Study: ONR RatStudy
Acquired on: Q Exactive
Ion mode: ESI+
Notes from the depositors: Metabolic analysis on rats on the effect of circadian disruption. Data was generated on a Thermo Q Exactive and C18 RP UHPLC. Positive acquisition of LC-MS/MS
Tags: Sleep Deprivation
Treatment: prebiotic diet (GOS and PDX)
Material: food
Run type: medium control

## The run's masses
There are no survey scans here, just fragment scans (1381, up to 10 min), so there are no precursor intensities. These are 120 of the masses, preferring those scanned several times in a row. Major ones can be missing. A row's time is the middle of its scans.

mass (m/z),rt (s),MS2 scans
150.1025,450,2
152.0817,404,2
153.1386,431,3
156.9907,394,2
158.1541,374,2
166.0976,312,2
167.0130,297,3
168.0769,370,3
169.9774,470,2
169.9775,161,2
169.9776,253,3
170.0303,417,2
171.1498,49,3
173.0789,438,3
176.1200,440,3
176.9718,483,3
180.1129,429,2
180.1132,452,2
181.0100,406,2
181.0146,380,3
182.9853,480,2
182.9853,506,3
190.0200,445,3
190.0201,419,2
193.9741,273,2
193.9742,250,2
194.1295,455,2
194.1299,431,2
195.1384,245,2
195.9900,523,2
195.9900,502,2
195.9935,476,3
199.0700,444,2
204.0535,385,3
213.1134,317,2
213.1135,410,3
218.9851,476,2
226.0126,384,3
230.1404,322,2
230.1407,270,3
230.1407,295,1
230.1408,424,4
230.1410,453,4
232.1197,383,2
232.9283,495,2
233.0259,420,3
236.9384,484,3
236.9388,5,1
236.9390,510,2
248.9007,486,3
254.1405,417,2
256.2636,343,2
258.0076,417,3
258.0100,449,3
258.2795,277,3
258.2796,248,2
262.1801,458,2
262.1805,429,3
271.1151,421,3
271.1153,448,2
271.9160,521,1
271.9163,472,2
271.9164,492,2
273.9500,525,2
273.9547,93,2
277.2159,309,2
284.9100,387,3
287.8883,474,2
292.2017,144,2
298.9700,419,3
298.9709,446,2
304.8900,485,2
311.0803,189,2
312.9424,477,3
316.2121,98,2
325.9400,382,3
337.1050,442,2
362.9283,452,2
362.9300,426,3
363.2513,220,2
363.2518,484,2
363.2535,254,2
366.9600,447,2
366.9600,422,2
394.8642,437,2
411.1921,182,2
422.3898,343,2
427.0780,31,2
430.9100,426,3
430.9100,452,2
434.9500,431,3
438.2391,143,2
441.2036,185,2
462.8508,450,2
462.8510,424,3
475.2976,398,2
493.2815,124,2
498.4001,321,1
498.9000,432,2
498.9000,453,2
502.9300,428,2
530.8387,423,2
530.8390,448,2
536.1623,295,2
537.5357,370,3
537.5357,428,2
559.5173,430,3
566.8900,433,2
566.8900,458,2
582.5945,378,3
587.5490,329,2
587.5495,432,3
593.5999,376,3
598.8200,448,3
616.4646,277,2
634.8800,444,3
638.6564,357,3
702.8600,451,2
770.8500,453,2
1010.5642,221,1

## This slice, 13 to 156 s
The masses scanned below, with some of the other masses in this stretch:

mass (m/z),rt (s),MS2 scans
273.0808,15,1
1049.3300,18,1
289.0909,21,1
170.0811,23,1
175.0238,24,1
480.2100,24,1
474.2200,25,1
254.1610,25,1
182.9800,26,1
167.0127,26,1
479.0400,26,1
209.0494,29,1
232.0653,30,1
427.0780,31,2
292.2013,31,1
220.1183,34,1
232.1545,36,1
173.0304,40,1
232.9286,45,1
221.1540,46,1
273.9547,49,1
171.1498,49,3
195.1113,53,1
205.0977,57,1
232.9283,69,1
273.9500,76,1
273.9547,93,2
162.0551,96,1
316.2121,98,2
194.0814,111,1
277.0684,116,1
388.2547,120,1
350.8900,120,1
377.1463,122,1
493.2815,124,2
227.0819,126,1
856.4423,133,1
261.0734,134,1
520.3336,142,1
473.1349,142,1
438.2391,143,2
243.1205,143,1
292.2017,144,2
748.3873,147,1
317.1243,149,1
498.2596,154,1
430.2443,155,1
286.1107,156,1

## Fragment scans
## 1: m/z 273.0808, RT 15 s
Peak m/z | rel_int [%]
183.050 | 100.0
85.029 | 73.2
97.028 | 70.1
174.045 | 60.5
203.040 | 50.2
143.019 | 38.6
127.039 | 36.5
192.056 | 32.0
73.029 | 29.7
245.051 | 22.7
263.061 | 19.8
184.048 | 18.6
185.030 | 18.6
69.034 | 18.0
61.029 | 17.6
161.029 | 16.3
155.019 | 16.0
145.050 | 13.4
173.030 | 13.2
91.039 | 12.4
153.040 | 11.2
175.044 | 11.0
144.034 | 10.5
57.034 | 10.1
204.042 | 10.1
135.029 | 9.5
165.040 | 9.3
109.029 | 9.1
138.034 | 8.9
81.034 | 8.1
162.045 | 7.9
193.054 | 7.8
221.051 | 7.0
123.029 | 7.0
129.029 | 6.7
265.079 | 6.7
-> Losses from the precursor: C2H4 to 245.051. Small ions: 91.039 C3H7O3+, 85.029 C4H5O2+, 73.029 C3H5O2+, 61.029 C2H5O2+, 57.034 C3H5O+. Formula candidates: C7H14N4NaO6+, score 0.12. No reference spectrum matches.

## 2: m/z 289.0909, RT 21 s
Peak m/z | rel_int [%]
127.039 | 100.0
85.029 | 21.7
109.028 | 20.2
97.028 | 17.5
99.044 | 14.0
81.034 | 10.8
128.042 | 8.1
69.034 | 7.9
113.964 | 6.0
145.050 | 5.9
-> Composition C12H17O8+; not identified further.
Assigned peaks: m/z 69.034 C4H5O+; m/z 81.034 C5H5O+; m/z 85.029 C4H5O2+; m/z 97.028 C5H5O2+; m/z 99.044 C5H7O2+; m/z 109.028 C6H5O2+; m/z 127.039 C6H7O3+; m/z 145.050 C6H9O4+

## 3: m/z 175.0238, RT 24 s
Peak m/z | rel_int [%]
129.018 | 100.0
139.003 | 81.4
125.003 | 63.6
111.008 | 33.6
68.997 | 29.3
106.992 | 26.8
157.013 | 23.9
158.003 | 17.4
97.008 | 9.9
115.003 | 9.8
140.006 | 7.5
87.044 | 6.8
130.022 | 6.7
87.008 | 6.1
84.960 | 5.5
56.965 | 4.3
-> [M+H-H2O]+ of C6H8O7; best candidate, uncertain: Citric acid, O=C(O)CC(O)(CC(=O)O)C(=O)O.
Assigned peaks: m/z 68.997 C3HO2+; m/z 87.008 C3H3O3+ loss of C3H4O3; m/z 87.044 C4H7O2+ loss of C2O4; m/z 111.008 C5H3O3+ loss of CH2O2 + H2O; m/z 115.003 C4H3O4+ loss of C2H4O2; m/z 129.018 C5H5O4+ loss of CH2O2; m/z 157.013 C6H5O5+ loss of H2O
Candidates, with the chance of each: 0.62 Citric acid, O=C(O)CC(O)(CC(=O)O)C(=O)O as [M+H-H2O]+; 0.08 Aconitic acid, O=C(O)C=C(CC(=O)O)C(=O)O as [M+H]+; 0.30 something else

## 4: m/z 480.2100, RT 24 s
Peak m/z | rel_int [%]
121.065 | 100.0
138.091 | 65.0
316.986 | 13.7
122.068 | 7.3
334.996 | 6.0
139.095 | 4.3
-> Tentative composition C20H34NO12+.
Assigned peaks: m/z 121.065 C8H9O+; m/z 138.091 C8H12NO+

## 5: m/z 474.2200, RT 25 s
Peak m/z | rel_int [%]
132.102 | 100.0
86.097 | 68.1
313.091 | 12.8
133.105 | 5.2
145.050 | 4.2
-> Tentative composition C18H36NO13+. This ion alone may not settle the call.
Assigned peaks: m/z 86.097 C5H12N+; m/z 132.102 C6H14NO2+; m/z 145.050 C6H9O4+

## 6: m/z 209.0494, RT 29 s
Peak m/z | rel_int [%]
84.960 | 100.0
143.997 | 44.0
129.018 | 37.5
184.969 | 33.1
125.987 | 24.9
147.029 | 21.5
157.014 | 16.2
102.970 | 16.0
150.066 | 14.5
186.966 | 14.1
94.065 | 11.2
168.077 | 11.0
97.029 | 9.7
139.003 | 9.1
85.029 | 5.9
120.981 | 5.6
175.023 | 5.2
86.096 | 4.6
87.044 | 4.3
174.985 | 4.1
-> Small ions: 94.065 C6H8N+, 85.029 C4H5O2+. No confident formula. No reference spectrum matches.

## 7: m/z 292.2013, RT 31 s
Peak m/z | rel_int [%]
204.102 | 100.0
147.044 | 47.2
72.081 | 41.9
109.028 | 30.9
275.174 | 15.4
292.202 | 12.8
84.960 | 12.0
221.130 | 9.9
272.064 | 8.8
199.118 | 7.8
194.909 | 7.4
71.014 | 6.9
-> C16H26N3O2+; most likely C16H25N3O2 as [M+H]+. No structure assigned.
Assigned peaks: m/z 71.014 C3H3O2+; m/z 72.081 C4H10N+; m/z 109.028 C6H5O2+; m/z 147.044 C9H7O2+; m/z 204.102 C12H14NO2+ loss of C4H12N2; m/z 221.130 C12H17N2O2+ loss of C4H9N; m/z 275.174 C16H23N2O2+ loss of NH3; m/z 292.202 precursor
Candidates for C16H25N3O2 [M+H]+, with the chance of each: 0.12 NCCCCNCCCNC(=O)C=Cc1ccc(O)cc1 (in silico); 0.05 p-Coumaroyl spermidine, NCCCNCCCCNC(=O)C=Cc1ccc(O)cc1; 0.05 NCCCCNCCCNC(=O)C=Cc1cccc(O)c1 (in silico); 0.05 NCCCNCCCCNC(=O)C=Cc1cccc(O)c1; 0.73 something else

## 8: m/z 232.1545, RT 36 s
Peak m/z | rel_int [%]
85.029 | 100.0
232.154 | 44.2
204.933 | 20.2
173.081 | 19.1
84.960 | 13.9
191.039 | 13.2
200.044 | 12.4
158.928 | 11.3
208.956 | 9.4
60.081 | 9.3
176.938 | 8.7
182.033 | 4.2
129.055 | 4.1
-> Fragments are those of a acylcarnitine. Mass fits CAR 4:0, C11H21NO4, as [M+H]+.
Assigned peaks: m/z 60.081 C3H10N+; m/z 85.029 C4H5O2+; m/z 129.055 C6H9O3+; m/z 173.081 C8H13O4+ loss of C3H9N; m/z 232.154 precursor

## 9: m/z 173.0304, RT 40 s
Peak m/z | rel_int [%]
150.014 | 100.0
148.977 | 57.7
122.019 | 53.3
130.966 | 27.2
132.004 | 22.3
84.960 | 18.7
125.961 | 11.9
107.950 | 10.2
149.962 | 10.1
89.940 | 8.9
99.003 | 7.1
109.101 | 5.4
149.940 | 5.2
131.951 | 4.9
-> Reads as inorganic or metal-containing ion.

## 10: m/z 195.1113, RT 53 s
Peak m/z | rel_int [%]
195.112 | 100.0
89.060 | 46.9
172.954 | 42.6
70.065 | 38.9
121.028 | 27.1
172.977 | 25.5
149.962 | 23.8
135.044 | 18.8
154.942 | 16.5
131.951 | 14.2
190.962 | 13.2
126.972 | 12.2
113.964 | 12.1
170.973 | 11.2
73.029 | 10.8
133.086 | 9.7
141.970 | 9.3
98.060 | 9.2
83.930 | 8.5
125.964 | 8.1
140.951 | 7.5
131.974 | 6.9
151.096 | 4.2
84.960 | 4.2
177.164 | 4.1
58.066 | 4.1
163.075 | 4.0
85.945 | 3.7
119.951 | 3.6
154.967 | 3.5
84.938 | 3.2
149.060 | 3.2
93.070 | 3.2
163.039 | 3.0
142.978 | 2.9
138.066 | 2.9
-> C10H15N2O2+; most likely C10H14N2O2 as [M+H]+. No structure assigned.

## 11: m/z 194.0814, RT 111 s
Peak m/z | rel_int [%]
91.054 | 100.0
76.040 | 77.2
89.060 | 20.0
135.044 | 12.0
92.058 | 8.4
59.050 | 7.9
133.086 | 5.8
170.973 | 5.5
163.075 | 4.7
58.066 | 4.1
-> Best structure, with high confidence: Phenylacetylglycine, O=C(O)CNC(=O)Cc1ccccc1 (C10H11NO3, [M+H]+). Class: Carboxylic acids and derivatives.
Assigned peaks: m/z 58.066 C3H8N+; m/z 59.050 C3H7O+; m/z 76.040 C2H6NO2+; m/z 89.060 C4H9O2+; m/z 91.054 C7H7+ benzyl/tropylium; m/z 135.044 C8H7O2+ loss of C2H5NO
Candidates for C10H11NO3 [M+H]+, with the chance of each: 0.90 Phenylacetylglycine, O=C(O)CNC(=O)Cc1ccccc1; 0.10 something else

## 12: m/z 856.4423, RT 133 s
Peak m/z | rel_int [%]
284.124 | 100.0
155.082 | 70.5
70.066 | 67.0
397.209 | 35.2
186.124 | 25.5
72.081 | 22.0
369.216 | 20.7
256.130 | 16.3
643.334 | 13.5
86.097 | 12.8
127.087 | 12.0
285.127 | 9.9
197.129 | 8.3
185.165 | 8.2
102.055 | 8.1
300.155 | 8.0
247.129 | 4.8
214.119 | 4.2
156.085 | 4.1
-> C37H62N9O14+; most likely C37H61N9O14 as [M+H]+. No structure assigned. Class: Carboxylic acids and derivatives.
Assigned peaks: m/z 70.066 C4H8N+; m/z 72.081 C4H10N+; m/z 86.097 C5H12N+; m/z 102.055 C4H8NO2+; m/z 127.087 C6H11N2O+; m/z 155.082 C7H11N2O2+; m/z 185.165 C10H21N2O+; m/z 186.124 C8H16N3O2+; m/z 197.129 C10H17N2O2+; m/z 214.119 C9H16N3O3+

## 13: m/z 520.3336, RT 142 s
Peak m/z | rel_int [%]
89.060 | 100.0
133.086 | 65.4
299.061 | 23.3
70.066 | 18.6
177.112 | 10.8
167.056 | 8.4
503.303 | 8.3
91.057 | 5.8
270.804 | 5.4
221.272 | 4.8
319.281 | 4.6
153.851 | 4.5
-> [M+NH4]+ of C22H46O12, probably undecaethylene glycol, OCCOCCOCCOCCOCCOCCOCCOCCOCCOCCOCCO. Class: Organooxygen compounds.
Assigned peaks: m/z 89.060 C4H9O2+ (piece *CCOCCO); m/z 133.086 C6H13O3+ (piece *CCOCCOCCO); m/z 167.056 C5H11O6+; m/z 177.112 C8H17O4+ (piece *CCOCCOCCOCCO); m/z 503.303 C22H47O12+ loss of NH3
Candidates for C22H46O12 [M+NH4]+, with the chance of each: 0.85 undecaethylene glycol, OCCOCCOCCOCCOCCOCCOCCOCCOCCOCCOCCO; 0.15 something else

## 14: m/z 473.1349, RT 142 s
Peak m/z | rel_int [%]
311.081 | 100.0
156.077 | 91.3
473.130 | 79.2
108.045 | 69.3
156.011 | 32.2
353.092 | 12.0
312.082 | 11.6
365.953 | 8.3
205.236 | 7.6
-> C18H25N4O9S+; most likely C18H24N4O9S as [M+H]+. No structure assigned. Class: Benzene and substituted derivatives.
Assigned peaks: m/z 108.045 C6H6NO+; m/z 156.011 C6H6NO2S+; m/z 156.077 C6H10N3O2+; m/z 311.081 C12H15N4O4S+; m/z 473.130 precursor
Candidates for C18H24N4O9S [M+H]+, with the chance of each: 0.22 COc1cc(NS(=O)(=O)c2ccc(NC3OC(CO)C(O)C(O)C3O)cc2)nc(OC)n1 (in silico); 0.78 something else

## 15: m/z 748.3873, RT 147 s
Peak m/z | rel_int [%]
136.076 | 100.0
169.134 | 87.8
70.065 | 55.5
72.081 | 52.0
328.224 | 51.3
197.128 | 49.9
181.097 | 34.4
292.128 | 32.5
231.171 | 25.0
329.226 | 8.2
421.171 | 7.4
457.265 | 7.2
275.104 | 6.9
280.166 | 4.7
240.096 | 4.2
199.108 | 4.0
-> [M+H]+ of C35H53N7O11; a weak lead is CC(C)CC(NC(=O)C(NC(=O)C1CCCN1C(=O)C(CCC(=O)O)NC(=O)C(CCC(N)=O)NC(=O)C(N)Cc1ccc(O)cc1)C(C)C)C(=O)O or something close to it. Class: Carboxylic acids and derivatives.
Assigned peaks: m/z 70.065 C4H8N+; m/z 72.081 C4H10N+; m/z 136.076 C8H10NO+; m/z 169.134 C9H17N2O+; m/z 181.097 C9H13N2O2+; m/z 197.128 C10H17N2O2+; m/z 199.108 C9H15N2O3+; m/z 231.171 C11H23N2O3+; m/z 280.166 C14H22N3O3+; m/z 292.128 C14H18N3O4+

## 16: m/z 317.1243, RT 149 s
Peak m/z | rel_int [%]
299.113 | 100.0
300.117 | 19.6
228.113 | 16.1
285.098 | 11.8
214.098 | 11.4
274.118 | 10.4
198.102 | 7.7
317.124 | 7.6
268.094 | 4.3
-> C15H17N4O4+; most likely C15H16N4O4 as [M+H]+. No structure assigned. Class: Pteridines and derivatives.
Assigned peaks: m/z 198.102 C12H12N3+; m/z 214.098 C12H12N3O+; m/z 228.113 C13H14N3O+ loss of C2H3NO3; m/z 274.118 C14H16N3O3+ loss of HNCO; m/z 285.098 C14H13N4O3+ loss of CH4O; m/z 299.113 C15H15N4O3+ loss of H2O; m/z 317.124 precursor

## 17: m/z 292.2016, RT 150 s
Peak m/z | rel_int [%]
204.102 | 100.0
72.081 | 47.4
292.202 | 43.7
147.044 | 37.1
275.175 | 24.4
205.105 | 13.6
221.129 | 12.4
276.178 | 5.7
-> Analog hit: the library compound | NCCCCNCCCNC(=O)C=Cc1ccccc1 | [M+H]+ | delta +15.9949 | +O. Likely C16H25N3O2, observed as [M+H]+. Most simply an extra oxygen (hydroxylated or oxidized form), position undetermined.
Assigned peaks: m/z 72.081 C4H10N+; m/z 147.044 C9H7O2+; m/z 204.102 C12H14NO2+ loss of C4H12N2; m/z 221.129 C12H17N2O2+ loss of C4H9N; m/z 275.175 C16H23N2O2+ loss of NH3; m/z 292.202 precursor

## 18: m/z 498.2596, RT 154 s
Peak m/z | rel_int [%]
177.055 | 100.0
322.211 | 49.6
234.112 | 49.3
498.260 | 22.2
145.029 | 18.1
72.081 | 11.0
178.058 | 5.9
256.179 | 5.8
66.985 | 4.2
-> Di-feruloyl-spermidine, COc1cc(C=CC(=O)NCCCCNCCCNC(=O)C=Cc2ccc(O)c(OC)c2)ccc1O or a close isomer (C27H35N3O6, [M+H]+). Class: Phenols.
Assigned peaks: m/z 72.081 C4H10N+; m/z 145.029 C9H5O2+; m/z 177.055 C10H9O3+; m/z 234.112 C13H16NO3+; m/z 256.179 C16H22N3+; m/z 322.211 C17H28N3O3+; m/z 498.260 precursor
Candidates for C27H35N3O6 [M+H]+, with the chance of each: 0.41 Di-feruloyl-spermidine, COc1cc(C=CC(=O)NCCCCNCCCNC(=O)C=Cc2ccc(O)c(OC)c2)ccc1O; 0.14 COc1cc(C=CC(=O)NCCCN(CCCCN)C(=O)C=Cc2ccc(O)c(OC)c2)ccc1O; 0.10 COc1cc(C=CC(=O)NCCCCN(CCCN)C(=O)C=Cc2ccc(O)c(OC)c2)ccc1O; 0.35 something else

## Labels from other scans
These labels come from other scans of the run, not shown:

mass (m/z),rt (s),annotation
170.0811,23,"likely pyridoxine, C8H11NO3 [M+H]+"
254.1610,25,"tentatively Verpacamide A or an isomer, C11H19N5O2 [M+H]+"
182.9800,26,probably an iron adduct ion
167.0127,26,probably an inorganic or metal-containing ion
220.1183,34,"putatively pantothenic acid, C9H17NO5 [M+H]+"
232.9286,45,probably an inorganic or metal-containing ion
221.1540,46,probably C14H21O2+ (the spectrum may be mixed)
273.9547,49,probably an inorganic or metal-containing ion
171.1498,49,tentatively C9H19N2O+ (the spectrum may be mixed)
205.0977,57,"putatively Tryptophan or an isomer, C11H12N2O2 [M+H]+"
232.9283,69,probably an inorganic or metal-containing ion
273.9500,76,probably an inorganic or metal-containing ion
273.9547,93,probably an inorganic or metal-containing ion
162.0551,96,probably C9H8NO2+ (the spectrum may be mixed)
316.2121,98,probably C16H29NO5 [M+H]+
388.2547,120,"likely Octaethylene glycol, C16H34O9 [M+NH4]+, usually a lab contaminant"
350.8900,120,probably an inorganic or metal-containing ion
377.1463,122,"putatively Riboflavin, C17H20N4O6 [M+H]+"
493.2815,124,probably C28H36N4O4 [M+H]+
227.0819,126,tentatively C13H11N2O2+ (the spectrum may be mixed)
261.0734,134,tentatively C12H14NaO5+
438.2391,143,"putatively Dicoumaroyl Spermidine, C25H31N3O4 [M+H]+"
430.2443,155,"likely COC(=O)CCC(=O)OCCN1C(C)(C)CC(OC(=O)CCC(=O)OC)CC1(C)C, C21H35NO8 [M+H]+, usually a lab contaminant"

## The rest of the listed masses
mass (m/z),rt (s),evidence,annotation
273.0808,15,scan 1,not assigned
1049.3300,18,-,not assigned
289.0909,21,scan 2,C12H17O8+
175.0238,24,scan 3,"tentatively Citric acid, C6H8O7 [M+H-H2O]+"
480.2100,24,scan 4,tentatively C20H34NO12+
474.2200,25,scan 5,tentatively C18H36NO13+
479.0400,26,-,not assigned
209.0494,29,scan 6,not assigned
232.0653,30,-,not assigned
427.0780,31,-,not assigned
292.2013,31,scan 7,probably C16H25N3O2 [M+H]+
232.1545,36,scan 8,"CAR 4:0, C11H21NO4 [M+H]+"
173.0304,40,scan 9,probably an inorganic or metal-containing ion
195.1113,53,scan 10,probably C10H14N2O2 [M+H]+
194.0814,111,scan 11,"Phenylacetylglycine, C10H11NO3 [M+H]+"
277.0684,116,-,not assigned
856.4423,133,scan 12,probably C37H61N9O14 [M+H]+
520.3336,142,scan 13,"likely undecaethylene glycol, C22H46O12 [M+NH4]+, usually a lab contaminant"
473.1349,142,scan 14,probably C18H24N4O9S [M+H]+
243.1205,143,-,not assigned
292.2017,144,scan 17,probably C16H25N3O2 [M+H]+
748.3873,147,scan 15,"tentatively CC(C)CC(NC(=O)C(NC(=O)C1CCCN1C(=O)C(CCC(=O)O)NC(=O)C(CCC(N)=O)NC(=O)C(N)Cc1ccc(O)cc1)C(C)C)C(=O)O or an isomer, C35H53N7O11 [M+H]+"
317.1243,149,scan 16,probably C15H16N4O4 [M+H]+
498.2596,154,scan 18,"Di-feruloyl-spermidine or an isomer, C27H35N3O6 [M+H]+"
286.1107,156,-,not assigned